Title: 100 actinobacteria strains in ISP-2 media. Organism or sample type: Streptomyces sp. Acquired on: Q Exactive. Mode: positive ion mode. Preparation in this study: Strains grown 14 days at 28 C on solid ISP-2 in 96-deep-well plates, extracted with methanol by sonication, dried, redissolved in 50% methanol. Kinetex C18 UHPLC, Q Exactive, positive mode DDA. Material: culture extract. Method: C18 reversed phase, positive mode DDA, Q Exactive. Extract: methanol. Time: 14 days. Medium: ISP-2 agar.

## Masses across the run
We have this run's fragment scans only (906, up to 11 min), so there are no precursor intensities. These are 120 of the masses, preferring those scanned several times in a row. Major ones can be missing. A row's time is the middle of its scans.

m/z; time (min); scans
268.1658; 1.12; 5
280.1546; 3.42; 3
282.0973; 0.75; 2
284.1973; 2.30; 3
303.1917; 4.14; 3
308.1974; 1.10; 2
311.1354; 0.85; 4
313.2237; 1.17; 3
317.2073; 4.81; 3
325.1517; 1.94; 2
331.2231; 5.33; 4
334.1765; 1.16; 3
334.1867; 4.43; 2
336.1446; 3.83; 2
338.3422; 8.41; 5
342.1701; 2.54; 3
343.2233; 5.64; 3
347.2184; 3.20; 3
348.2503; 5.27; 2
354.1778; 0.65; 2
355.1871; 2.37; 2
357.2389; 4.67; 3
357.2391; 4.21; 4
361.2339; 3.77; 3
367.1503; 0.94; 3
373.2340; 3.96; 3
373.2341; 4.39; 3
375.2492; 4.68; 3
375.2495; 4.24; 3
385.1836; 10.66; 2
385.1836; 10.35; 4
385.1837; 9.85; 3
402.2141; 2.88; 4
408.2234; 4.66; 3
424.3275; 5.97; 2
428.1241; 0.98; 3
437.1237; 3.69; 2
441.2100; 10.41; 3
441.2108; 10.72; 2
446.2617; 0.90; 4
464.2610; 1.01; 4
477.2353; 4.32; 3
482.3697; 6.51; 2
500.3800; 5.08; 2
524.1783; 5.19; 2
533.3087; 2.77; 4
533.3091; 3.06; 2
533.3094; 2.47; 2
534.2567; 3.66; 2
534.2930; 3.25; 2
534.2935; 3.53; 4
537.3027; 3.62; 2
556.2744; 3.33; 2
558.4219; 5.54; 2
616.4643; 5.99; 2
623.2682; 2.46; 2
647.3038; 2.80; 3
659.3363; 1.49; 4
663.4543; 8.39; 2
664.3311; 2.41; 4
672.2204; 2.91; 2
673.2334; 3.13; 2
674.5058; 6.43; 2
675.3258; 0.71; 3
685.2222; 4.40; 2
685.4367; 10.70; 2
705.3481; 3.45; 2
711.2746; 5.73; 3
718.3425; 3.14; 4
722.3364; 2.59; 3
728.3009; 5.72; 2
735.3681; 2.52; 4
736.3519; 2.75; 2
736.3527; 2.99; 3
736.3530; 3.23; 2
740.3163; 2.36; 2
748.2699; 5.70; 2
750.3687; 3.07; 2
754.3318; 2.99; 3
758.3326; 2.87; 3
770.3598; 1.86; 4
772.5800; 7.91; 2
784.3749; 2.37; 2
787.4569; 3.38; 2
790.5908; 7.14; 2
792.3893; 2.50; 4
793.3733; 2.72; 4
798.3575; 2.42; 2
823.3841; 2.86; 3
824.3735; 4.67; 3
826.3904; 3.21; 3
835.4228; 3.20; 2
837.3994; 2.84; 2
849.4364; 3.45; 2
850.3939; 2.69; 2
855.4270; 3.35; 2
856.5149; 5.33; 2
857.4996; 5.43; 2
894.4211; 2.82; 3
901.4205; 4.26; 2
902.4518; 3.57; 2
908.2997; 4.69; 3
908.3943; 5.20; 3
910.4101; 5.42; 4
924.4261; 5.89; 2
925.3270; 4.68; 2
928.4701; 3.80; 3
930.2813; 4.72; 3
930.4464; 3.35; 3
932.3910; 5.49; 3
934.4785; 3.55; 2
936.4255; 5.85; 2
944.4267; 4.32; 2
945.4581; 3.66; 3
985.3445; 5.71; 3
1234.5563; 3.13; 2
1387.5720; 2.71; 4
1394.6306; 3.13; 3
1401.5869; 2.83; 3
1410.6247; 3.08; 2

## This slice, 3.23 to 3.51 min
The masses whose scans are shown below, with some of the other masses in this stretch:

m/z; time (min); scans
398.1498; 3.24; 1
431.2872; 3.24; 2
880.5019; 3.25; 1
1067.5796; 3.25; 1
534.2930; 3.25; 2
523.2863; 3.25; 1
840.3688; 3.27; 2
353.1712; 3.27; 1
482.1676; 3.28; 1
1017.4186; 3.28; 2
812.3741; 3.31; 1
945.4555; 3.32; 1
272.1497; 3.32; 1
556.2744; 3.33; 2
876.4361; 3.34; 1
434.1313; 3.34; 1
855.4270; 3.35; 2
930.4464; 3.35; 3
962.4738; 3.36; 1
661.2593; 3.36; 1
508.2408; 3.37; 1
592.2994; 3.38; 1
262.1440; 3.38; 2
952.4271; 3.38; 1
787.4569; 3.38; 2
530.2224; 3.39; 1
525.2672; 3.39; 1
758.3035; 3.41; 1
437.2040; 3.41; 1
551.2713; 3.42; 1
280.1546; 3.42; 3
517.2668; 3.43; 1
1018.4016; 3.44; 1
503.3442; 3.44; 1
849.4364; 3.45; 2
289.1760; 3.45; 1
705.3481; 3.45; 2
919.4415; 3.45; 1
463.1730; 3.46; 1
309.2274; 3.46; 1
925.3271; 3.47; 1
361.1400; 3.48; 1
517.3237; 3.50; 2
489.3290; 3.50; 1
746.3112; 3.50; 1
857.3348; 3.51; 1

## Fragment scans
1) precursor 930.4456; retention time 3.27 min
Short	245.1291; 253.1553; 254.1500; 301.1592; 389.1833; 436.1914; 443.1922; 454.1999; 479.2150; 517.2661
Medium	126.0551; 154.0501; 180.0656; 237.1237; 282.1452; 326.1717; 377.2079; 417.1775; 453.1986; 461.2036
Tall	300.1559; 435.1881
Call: Low-mass fragments fit 154.0501 C7H8NO3+, 126.0551 C6H8NO2+.

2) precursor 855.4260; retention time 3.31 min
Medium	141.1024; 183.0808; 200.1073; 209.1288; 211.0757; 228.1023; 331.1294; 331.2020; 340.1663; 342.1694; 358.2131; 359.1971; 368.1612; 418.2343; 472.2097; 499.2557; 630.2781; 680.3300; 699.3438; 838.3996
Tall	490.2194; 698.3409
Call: Mass differences fit NH3 to 838.3996. Low-mass fragments fit 141.1024 C7H13N2O+.

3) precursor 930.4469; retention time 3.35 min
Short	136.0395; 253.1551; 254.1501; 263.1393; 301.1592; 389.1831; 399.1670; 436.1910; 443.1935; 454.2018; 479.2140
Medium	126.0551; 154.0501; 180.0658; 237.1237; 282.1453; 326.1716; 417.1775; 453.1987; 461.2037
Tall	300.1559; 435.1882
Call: Low-mass fragments fit 154.0501 C7H8NO3+, 126.0551 C6H8NO2+.

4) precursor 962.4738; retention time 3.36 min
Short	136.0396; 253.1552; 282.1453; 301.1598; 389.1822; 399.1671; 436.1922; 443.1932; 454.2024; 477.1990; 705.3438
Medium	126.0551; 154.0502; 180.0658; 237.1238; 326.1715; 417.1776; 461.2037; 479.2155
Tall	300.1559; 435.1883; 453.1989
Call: Low-mass fragments fit 154.0502 C7H8NO3+, 126.0551 C6H8NO2+.

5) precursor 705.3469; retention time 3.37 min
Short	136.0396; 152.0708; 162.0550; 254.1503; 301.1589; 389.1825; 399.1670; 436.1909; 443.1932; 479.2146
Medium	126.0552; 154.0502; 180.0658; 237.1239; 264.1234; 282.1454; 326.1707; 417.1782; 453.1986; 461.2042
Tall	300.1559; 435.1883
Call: Low-mass fragments fit 154.0502 C7H8NO3+, 152.0708 C8H10NO2+, 126.0552 C6H8NO2+.

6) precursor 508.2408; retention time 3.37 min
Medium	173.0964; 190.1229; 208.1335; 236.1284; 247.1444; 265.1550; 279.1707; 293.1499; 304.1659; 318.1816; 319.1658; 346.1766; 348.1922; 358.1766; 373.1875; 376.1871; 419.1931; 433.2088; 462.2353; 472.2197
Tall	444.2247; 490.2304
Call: Ion formula probably C26H35N3NaO6+. Another ion of the same compound would help confirm this. (p = 0.57).
Annotated peaks:
- 490.2304 = C26H33N3NaO5+ (loss of H2O)
- 462.2353 = C25H33N3NaO4+ (loss of CH2O2)
- 444.2247 = C25H31N3NaO3+ (loss of CH2O2 + H2O)
- 433.2088 = C24H30N2NaO4+ (loss of C2H5NO2)
- 419.1931 = C23H28N2NaO4+ (loss of C3H7NO2)
- 373.1875 = C22H26N2NaO2+ (loss of C4H9NO4)
- 236.1284 = C13H18NO3+
- 208.1335 = C12H18NO2+
- 190.1229 = C12H16NO+
- 173.0964 = C12H13O+

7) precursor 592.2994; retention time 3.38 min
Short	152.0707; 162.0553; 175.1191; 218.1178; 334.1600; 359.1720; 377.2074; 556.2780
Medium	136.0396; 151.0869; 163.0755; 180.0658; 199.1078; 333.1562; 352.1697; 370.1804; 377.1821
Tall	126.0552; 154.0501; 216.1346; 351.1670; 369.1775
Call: Low-mass fragments fit 154.0501 C7H8NO3+, 152.0707 C8H10NO2+, 151.0869 C8H11N2O+, 126.0552 C6H8NO2+.

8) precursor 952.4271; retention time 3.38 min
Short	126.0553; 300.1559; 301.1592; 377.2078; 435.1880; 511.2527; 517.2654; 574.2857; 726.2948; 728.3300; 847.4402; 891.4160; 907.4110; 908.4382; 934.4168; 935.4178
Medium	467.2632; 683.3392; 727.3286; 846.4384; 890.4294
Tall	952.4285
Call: Mass differences fit H2O to 934.4168, CO2 to 908.4382. Low-mass fragments fit 126.0553 C6H8NO2+.

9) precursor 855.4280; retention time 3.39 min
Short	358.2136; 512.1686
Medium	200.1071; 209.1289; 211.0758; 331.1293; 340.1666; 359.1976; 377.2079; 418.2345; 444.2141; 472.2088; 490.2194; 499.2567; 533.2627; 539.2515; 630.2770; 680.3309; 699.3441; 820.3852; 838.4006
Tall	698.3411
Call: Mass differences fit NH3 to 838.4006.

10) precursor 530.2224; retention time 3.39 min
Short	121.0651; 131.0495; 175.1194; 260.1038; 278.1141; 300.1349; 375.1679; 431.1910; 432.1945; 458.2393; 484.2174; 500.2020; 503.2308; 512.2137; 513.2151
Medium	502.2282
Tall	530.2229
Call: Mass differences fit CO to 502.2282. Ranked ion formulas (unconfirmed): C24H36NO12+, score 0.88. Top candidate: [M+H]+ of C24H35NO12. Assuming C24H36NO12+: assigned product ions: 512.2137 C24H34NO11+, 502.2282 C23H36NO11+, 431.1910 C20H31O10+.

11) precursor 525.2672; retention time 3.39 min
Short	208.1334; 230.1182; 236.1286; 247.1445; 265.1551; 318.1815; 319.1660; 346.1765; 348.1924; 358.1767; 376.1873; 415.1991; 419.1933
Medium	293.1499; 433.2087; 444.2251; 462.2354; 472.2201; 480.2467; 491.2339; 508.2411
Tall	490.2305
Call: Mass differences fit NH3 to 508.2411, H2O + NH3 to 490.2305, CH3NO to 480.2467. Ranked ion formulas (unconfirmed): C26H38N4NaO6+, score 0.12.

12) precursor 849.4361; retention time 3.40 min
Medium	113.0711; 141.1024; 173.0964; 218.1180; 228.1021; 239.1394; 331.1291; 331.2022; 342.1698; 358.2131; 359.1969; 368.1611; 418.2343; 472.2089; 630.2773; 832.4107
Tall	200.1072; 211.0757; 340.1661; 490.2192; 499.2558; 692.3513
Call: Mass differences fit NH3 to 832.4107. Low-mass fragments fit 141.1024 C7H13N2O+, 113.0711 C5H9N2O+.

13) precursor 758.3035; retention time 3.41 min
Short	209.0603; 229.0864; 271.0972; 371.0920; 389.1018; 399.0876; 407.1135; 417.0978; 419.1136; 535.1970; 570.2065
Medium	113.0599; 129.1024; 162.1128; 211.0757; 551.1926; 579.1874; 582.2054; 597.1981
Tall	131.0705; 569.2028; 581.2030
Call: Low-mass fragments fit 162.1128 C7H16NO3+, 131.0705 C6H11O3+, 129.1024 C6H13N2O+, 113.0599 C6H9O2+.

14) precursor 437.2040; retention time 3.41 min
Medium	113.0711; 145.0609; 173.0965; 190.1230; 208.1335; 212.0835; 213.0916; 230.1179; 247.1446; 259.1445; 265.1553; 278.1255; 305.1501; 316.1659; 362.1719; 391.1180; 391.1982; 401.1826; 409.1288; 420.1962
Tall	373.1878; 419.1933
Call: Mass differences fit H2O to 419.1933, 2 H2O to 401.1826, CH2O2 + H2O to 373.1878, C2H5NO2 to 362.1719. Low-mass fragments fit 145.0609 C5H9N2O3+, 113.0711 C5H9N2O+. Ranked ion formulas (unconfirmed): C20H29N4O7+, score 0.30.

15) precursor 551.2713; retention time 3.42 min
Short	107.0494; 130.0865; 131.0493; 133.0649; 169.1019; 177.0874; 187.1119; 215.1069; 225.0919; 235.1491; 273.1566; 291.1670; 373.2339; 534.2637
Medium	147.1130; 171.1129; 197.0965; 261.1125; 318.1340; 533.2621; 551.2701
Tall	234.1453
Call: Ion formula probably C26H39N4O9+. (p = 0.81).
Annotated peaks:
- 551.2701 = precursor
- 533.2621 = C26H37N4O8+ (loss of H2O)
- 373.2339 = C18H33N2O6+ (loss of C8H6N2O3)
- 318.1340 = C17H20NO5+
- 291.1670 = C11H23N4O5+
- 273.1566 = C11H21N4O4+
- 234.1453 = C9H20N3O4+
- 225.0919 = C15H13O2+
- 215.1069 = C14H15O2+
- 197.0965 = C14H13O+
- 187.1119 = C13H15O+
- 171.1129 = C8H15N2O2+
- 169.1019 = C13H13+
- 147.1130 = C6H15N2O2+
- 133.0649 = C9H9O+
- 131.0493 = C9H7O+
- 130.0865 = C6H12NO2+
- 107.0494 = C7H7O+

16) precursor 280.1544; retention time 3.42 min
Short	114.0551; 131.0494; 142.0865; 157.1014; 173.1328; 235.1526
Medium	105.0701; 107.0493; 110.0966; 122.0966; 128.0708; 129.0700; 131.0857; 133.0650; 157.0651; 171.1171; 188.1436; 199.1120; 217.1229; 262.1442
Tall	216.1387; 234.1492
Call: Composition C15H22NO4+; not identified further. (p = 1.00).
Annotated peaks:
- 262.1442 = C15H20NO3+ (loss of H2O)
- 234.1492 = C14H20NO2+ (loss of CH2O2)
- 217.1229 = C14H17O2+ (loss of CH5NO2)
- 216.1387 = C14H18NO+ (loss of CH2O2 + H2O)
- 199.1120 = C14H15O+
- 188.1436 = C13H18N+ (loss of C2H4O4)
- 173.1328 = C13H17+ (loss of C2H5NO4)
- 171.1171 = C13H15+ (loss of C2H7NO4)
- 157.1014 = C12H13+ (loss of C3H9NO4)
- 142.0865 = C7H12NO2+ (loss of C8H10O2)
- 133.0650 = C9H9O+ (loss of C6H13NO3)
- 131.0857 = C10H11+ (loss of C5H11NO4)
- 131.0494 = C9H7O+ (loss of C6H15NO3)
- 129.0700 = C10H9+ (loss of C5H13NO4)
- 128.0708 = C6H10NO2+ (loss of C9H12O2)
- 122.0966 = C8H12N+ (loss of C7H10O4)
- 114.0551 = C5H8NO2+ (loss of C10H14O2)
- 110.0966 = C7H12N+ (loss of C8H10O4)
- 107.0493 = C7H7O+ (loss of C8H15NO3)
- 105.0701 = C8H9+ (loss of C7H13NO4)

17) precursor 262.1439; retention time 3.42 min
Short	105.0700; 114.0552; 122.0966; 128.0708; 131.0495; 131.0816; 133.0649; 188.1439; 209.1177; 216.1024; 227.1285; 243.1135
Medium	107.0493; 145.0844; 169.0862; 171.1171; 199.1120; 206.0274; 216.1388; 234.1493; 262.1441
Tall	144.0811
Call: C15H20NO3+; most likely C15H19NO3 as [M+H]+. No structure assigned. (p = 0.83).
Annotated peaks:
- 262.1441 = precursor
- 234.1493 = C14H20NO2+ (loss of CO)
- 216.1388 = C14H18NO+ (loss of CH2O2)
- 216.1024 = C13H14NO2+ (loss of C2H6O)
- 209.1177 = C12H17O3+ (loss of C3H3N)
- 199.1120 = C14H15O+ (loss of CH5NO2)
- 188.1439 = C13H18N+ (loss of C2H2O3)
- 171.1171 = C13H15+ (loss of C2H5NO3)
- 169.0862 = C9H13O3+ (loss of C6H7N)
- 144.0811 = C10H10N+ (loss of C5H10O3)
- 133.0649 = C9H9O+ (loss of C6H11NO2)
- 131.0495 = C9H7O+ (loss of C6H13NO2)
- 128.0708 = C6H10NO2+ (loss of C9H10O)
- 122.0966 = C8H12N+ (loss of C7H8O3)
- 114.0552 = C5H8NO2+ (loss of C10H12O)
- 107.0493 = C7H7O+ (loss of C8H13NO2)
- 105.0700 = C8H9+ (loss of C7H11NO3)

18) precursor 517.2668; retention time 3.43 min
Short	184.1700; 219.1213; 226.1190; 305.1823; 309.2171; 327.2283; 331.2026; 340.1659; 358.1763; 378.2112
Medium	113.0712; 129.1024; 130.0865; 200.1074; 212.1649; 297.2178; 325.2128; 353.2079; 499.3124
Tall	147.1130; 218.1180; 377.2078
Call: Ion formula probably C26H37N4O7+. Another ion of the same compound would help confirm this. (p = 0.82).
Annotated peaks:
- 377.2078 = C20H29N2O5+ (loss of C6H8N2O2)
- 358.1763 = C19H24N3O4+ (loss of C7H13NO3)
- 353.2079 = C18H29N2O5+ (loss of C8H8N2O2)
- 340.1659 = C19H22N3O3+ (loss of C7H15NO4)
- 331.2026 = C19H27N2O3+ (loss of C7H10N2O4)
- 327.2283 = C17H31N2O4+ (loss of C9H6N2O3)
- 325.2128 = C17H29N2O4+ (loss of C9H8N2O3)
- 309.2171 = C17H29N2O3+
- 305.1823 = C12H25N4O5+
- 297.2178 = C16H29N2O3+
- 226.1190 = C10H16N3O3+
- 218.1180 = C13H16NO2+
- 212.1649 = C12H22NO2+
- 200.1074 = C13H14NO+
- 184.1700 = C11H22NO+
- 147.1130 = C6H15N2O2+
- 130.0865 = C6H12NO2+
- 129.1024 = C6H13N2O+
- 113.0712 = C5H9N2O+

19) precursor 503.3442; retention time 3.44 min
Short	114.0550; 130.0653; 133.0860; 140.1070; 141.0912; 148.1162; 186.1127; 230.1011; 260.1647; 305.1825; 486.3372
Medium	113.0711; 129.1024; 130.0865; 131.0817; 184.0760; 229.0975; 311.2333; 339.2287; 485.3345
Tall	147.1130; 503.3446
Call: Ion formula probably C24H47N4O7+. (p = 0.54).
Annotated peaks:
- 503.3446 = precursor
- 485.3345 = C24H45N4O6+ (loss of H2O)
- 339.2287 = C18H31N2O4+ (loss of C6H16N2O3)
- 311.2333 = C17H31N2O3+ (loss of C7H16N2O4)
- 260.1647 = C16H22NO2+
- 229.0975 = C13H13N2O2+
- 186.1127 = C9H16NO3+
- 184.0760 = C12H10NO+
- 147.1130 = C6H15N2O2+
- 141.0912 = C8H13O2+
- 140.1070 = C8H14NO+
- 131.0817 = C5H11N2O2+
- 130.0865 = C6H12NO2+
- 129.1024 = C6H13N2O+
- 113.0711 = C5H9N2O+

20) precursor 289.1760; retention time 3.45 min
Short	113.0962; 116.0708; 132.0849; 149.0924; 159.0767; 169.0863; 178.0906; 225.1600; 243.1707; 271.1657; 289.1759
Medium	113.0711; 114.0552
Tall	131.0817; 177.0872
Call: C13H25N2O5+; most likely C13H24N2O5 as [M+H]+. No structure assigned. (p = 0.99). Likely class: Carboxylic acids and derivatives.
Annotated peaks:
- 289.1759 = precursor
- 243.1707 = C12H23N2O3+ (loss of CH2O2)
- 177.0872 = C6H13N2O4+ (loss of C7H12O)
- 159.0767 = C6H11N2O3+ (loss of C7H14O2)
- 131.0817 = C5H11N2O2+ (loss of C8H14O3)
- 116.0708 = C5H10NO2+ (loss of C8H15NO3)
- 114.0552 = C5H8NO2+ (loss of C8H17NO3)
- 113.0962 = C7H13O+ (loss of C6H12N2O4)
- 113.0711 = C5H9N2O+ (loss of C8H16O4)

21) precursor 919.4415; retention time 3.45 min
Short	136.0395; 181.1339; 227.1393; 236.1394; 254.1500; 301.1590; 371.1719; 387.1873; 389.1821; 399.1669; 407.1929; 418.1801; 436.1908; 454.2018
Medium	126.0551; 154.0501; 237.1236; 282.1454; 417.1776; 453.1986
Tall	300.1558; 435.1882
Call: Low-mass fragments fit 154.0501 C7H8NO3+, 126.0551 C6H8NO2+.

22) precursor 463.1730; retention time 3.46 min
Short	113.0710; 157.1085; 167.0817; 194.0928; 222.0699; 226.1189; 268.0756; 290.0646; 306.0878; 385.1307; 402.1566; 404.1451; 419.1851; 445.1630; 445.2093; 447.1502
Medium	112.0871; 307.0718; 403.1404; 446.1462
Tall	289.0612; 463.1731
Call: Ion formula probably C18H28N6NaO5S+. (p = 0.57).
Annotated peaks:
- 463.1731 = precursor
- 446.1462 = C18H25N5NaO5S+ (loss of NH3)
- 445.1630 = C18H26N6NaO4S+ (loss of H2O)
- 403.1404 = C17H24N4NaO4S+ (loss of CH4N2O)
- 402.1566 = C17H25N5NaO3S+ (loss of CH3NO2)
- 307.0718 = C12H16N2NaO4S+ (loss of C6H12N4O)
- 226.1189 = C10H16N3O3+
- 222.0699 = C10H12N3OS+
- 167.0817 = C8H11N2O2+
- 157.1085 = C6H13N4O+
- 112.0871 = C5H10N3+

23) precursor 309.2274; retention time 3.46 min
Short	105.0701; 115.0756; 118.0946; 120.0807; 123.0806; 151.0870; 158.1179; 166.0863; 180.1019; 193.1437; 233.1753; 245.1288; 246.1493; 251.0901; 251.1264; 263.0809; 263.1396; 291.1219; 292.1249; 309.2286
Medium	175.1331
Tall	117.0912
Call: C15H33O6+; most likely C15H32O6 as [M+H]+. No structure assigned. (p = 0.95). Likely class: Organooxygen compounds.
Annotated peaks:
- 309.2286 = precursor
- 193.1437 = C9H21O4+ (loss of C6H12O2)
- 175.1331 = C9H19O3+ (loss of C6H14O3)
- 117.0912 = C6H13O2+ (loss of C9H20O4)
- 115.0756 = C6H11O2+
Ranked candidates for C15H32O6 [M+H]+:
- PPG (5), CC(O)COC(C)COC(C)COC(C)COC(C)CO (0.19)
- OCCCOCCCOCCCOCCCOCCCO (0.10)
- CC(O)COCC(C)OC(C)COCC(C)OC(C)CO (0.08)
- CC(O)COC(C)COCC(C)OCC(C)OCC(C)O (0.05)
- CC(O)COCC(C)OCC(C)OCC(C)OCC(C)O (in silico) (0.03)
- other (0.55)

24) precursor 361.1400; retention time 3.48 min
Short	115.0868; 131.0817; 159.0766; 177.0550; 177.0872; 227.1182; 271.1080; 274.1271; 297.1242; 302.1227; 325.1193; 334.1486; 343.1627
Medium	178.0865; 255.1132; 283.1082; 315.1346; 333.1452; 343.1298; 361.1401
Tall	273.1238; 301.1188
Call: C18H21N2O6+; most likely C18H20N2O6 as [M+H]+. No structure assigned. (p = 0.96).
Annotated peaks:
- 361.1401 = precursor
- 343.1298 = C18H19N2O5+ (loss of H2O)
- 333.1452 = C17H21N2O5+ (loss of CO)
- 325.1193 = C18H17N2O4+ (loss of 2 H2O)
- 315.1346 = C17H19N2O4+ (loss of CH2O2)
- 301.1188 = C16H17N2O4+ (loss of C2H4O2)
- 297.1242 = C17H17N2O3+ (loss of CH2O2 + H2O)
- 283.1082 = C16H15N2O3+ (loss of C2H6O3)
- 273.1238 = C15H17N2O3+ (loss of C3H4O3)
- 255.1132 = C15H15N2O2+ (loss of C3H6O4)
- 227.1182 = C14H15N2O+ (loss of C4H6O5)
- 178.0865 = C10H12NO2+ (loss of C8H9NO4)
- 177.0872 = C6H13N2O4+ (loss of C12H8O2)
Ranked candidates for C18H20N2O6 [M+H]+:
- CC1=C(CCC(=O)O)C(=Cc2[nH]c(C=O)c(C)c2CCC(=O)O)NC1=O (in silico) (0.09)
- Cc1c(-c2[nH]c(C=O)c(CCC(=O)O)c2C)[nH]c(C=O)c1CCC(=O)O (in silico) (0.03)
- Cc1c(C=O)[nH]c(-c2[nH]c(C=O)c(C)c2CCC(=O)O)c1CCC(=O)O (in silico) (0.03)
- other (0.85)

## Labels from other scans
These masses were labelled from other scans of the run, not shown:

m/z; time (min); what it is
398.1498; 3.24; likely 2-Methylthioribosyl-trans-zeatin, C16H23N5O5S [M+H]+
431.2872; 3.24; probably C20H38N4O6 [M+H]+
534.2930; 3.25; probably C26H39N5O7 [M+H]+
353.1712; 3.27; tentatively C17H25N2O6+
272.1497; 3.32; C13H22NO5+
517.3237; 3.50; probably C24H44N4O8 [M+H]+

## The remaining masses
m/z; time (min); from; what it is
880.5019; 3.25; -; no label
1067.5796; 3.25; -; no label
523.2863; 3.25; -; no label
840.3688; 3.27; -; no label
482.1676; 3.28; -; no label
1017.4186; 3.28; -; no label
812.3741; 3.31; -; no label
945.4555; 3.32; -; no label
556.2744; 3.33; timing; probably [M+Na]+ of the molecule that gives 534.2930 (C26H39N5O7)
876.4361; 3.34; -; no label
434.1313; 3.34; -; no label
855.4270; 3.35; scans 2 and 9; no label
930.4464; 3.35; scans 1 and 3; no label
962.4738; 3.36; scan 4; no label
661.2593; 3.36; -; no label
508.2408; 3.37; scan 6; tentatively C26H35N3NaO6+
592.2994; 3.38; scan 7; no label
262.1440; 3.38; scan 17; probably C15H19NO3 [M+H]+
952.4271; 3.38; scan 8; no label
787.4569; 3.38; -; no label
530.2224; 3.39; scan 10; no label
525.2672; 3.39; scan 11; no label
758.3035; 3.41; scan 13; no label
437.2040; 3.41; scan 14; no label
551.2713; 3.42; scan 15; tentatively C26H39N4O9+
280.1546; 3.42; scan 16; C15H22NO4+
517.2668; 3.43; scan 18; tentatively C26H37N4O7+
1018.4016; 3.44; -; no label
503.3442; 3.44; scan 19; tentatively C24H47N4O7+
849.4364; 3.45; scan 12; no label
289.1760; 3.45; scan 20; probably C13H24N2O5 [M+H]+
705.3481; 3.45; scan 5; no label
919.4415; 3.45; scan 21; no label
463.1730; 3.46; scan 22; tentatively C18H28N6NaO5S+
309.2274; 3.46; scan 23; probably C15H32O6 [M+H]+
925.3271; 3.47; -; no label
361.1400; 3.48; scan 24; probably C18H20N2O6 [M+H]+
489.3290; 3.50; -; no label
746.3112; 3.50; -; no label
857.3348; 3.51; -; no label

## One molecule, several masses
- At 3.25 min, 2 masses probably come from one molecule, C26H39N5O7: 534.2930 [M+H]+ and 556.2744 [M+Na]+.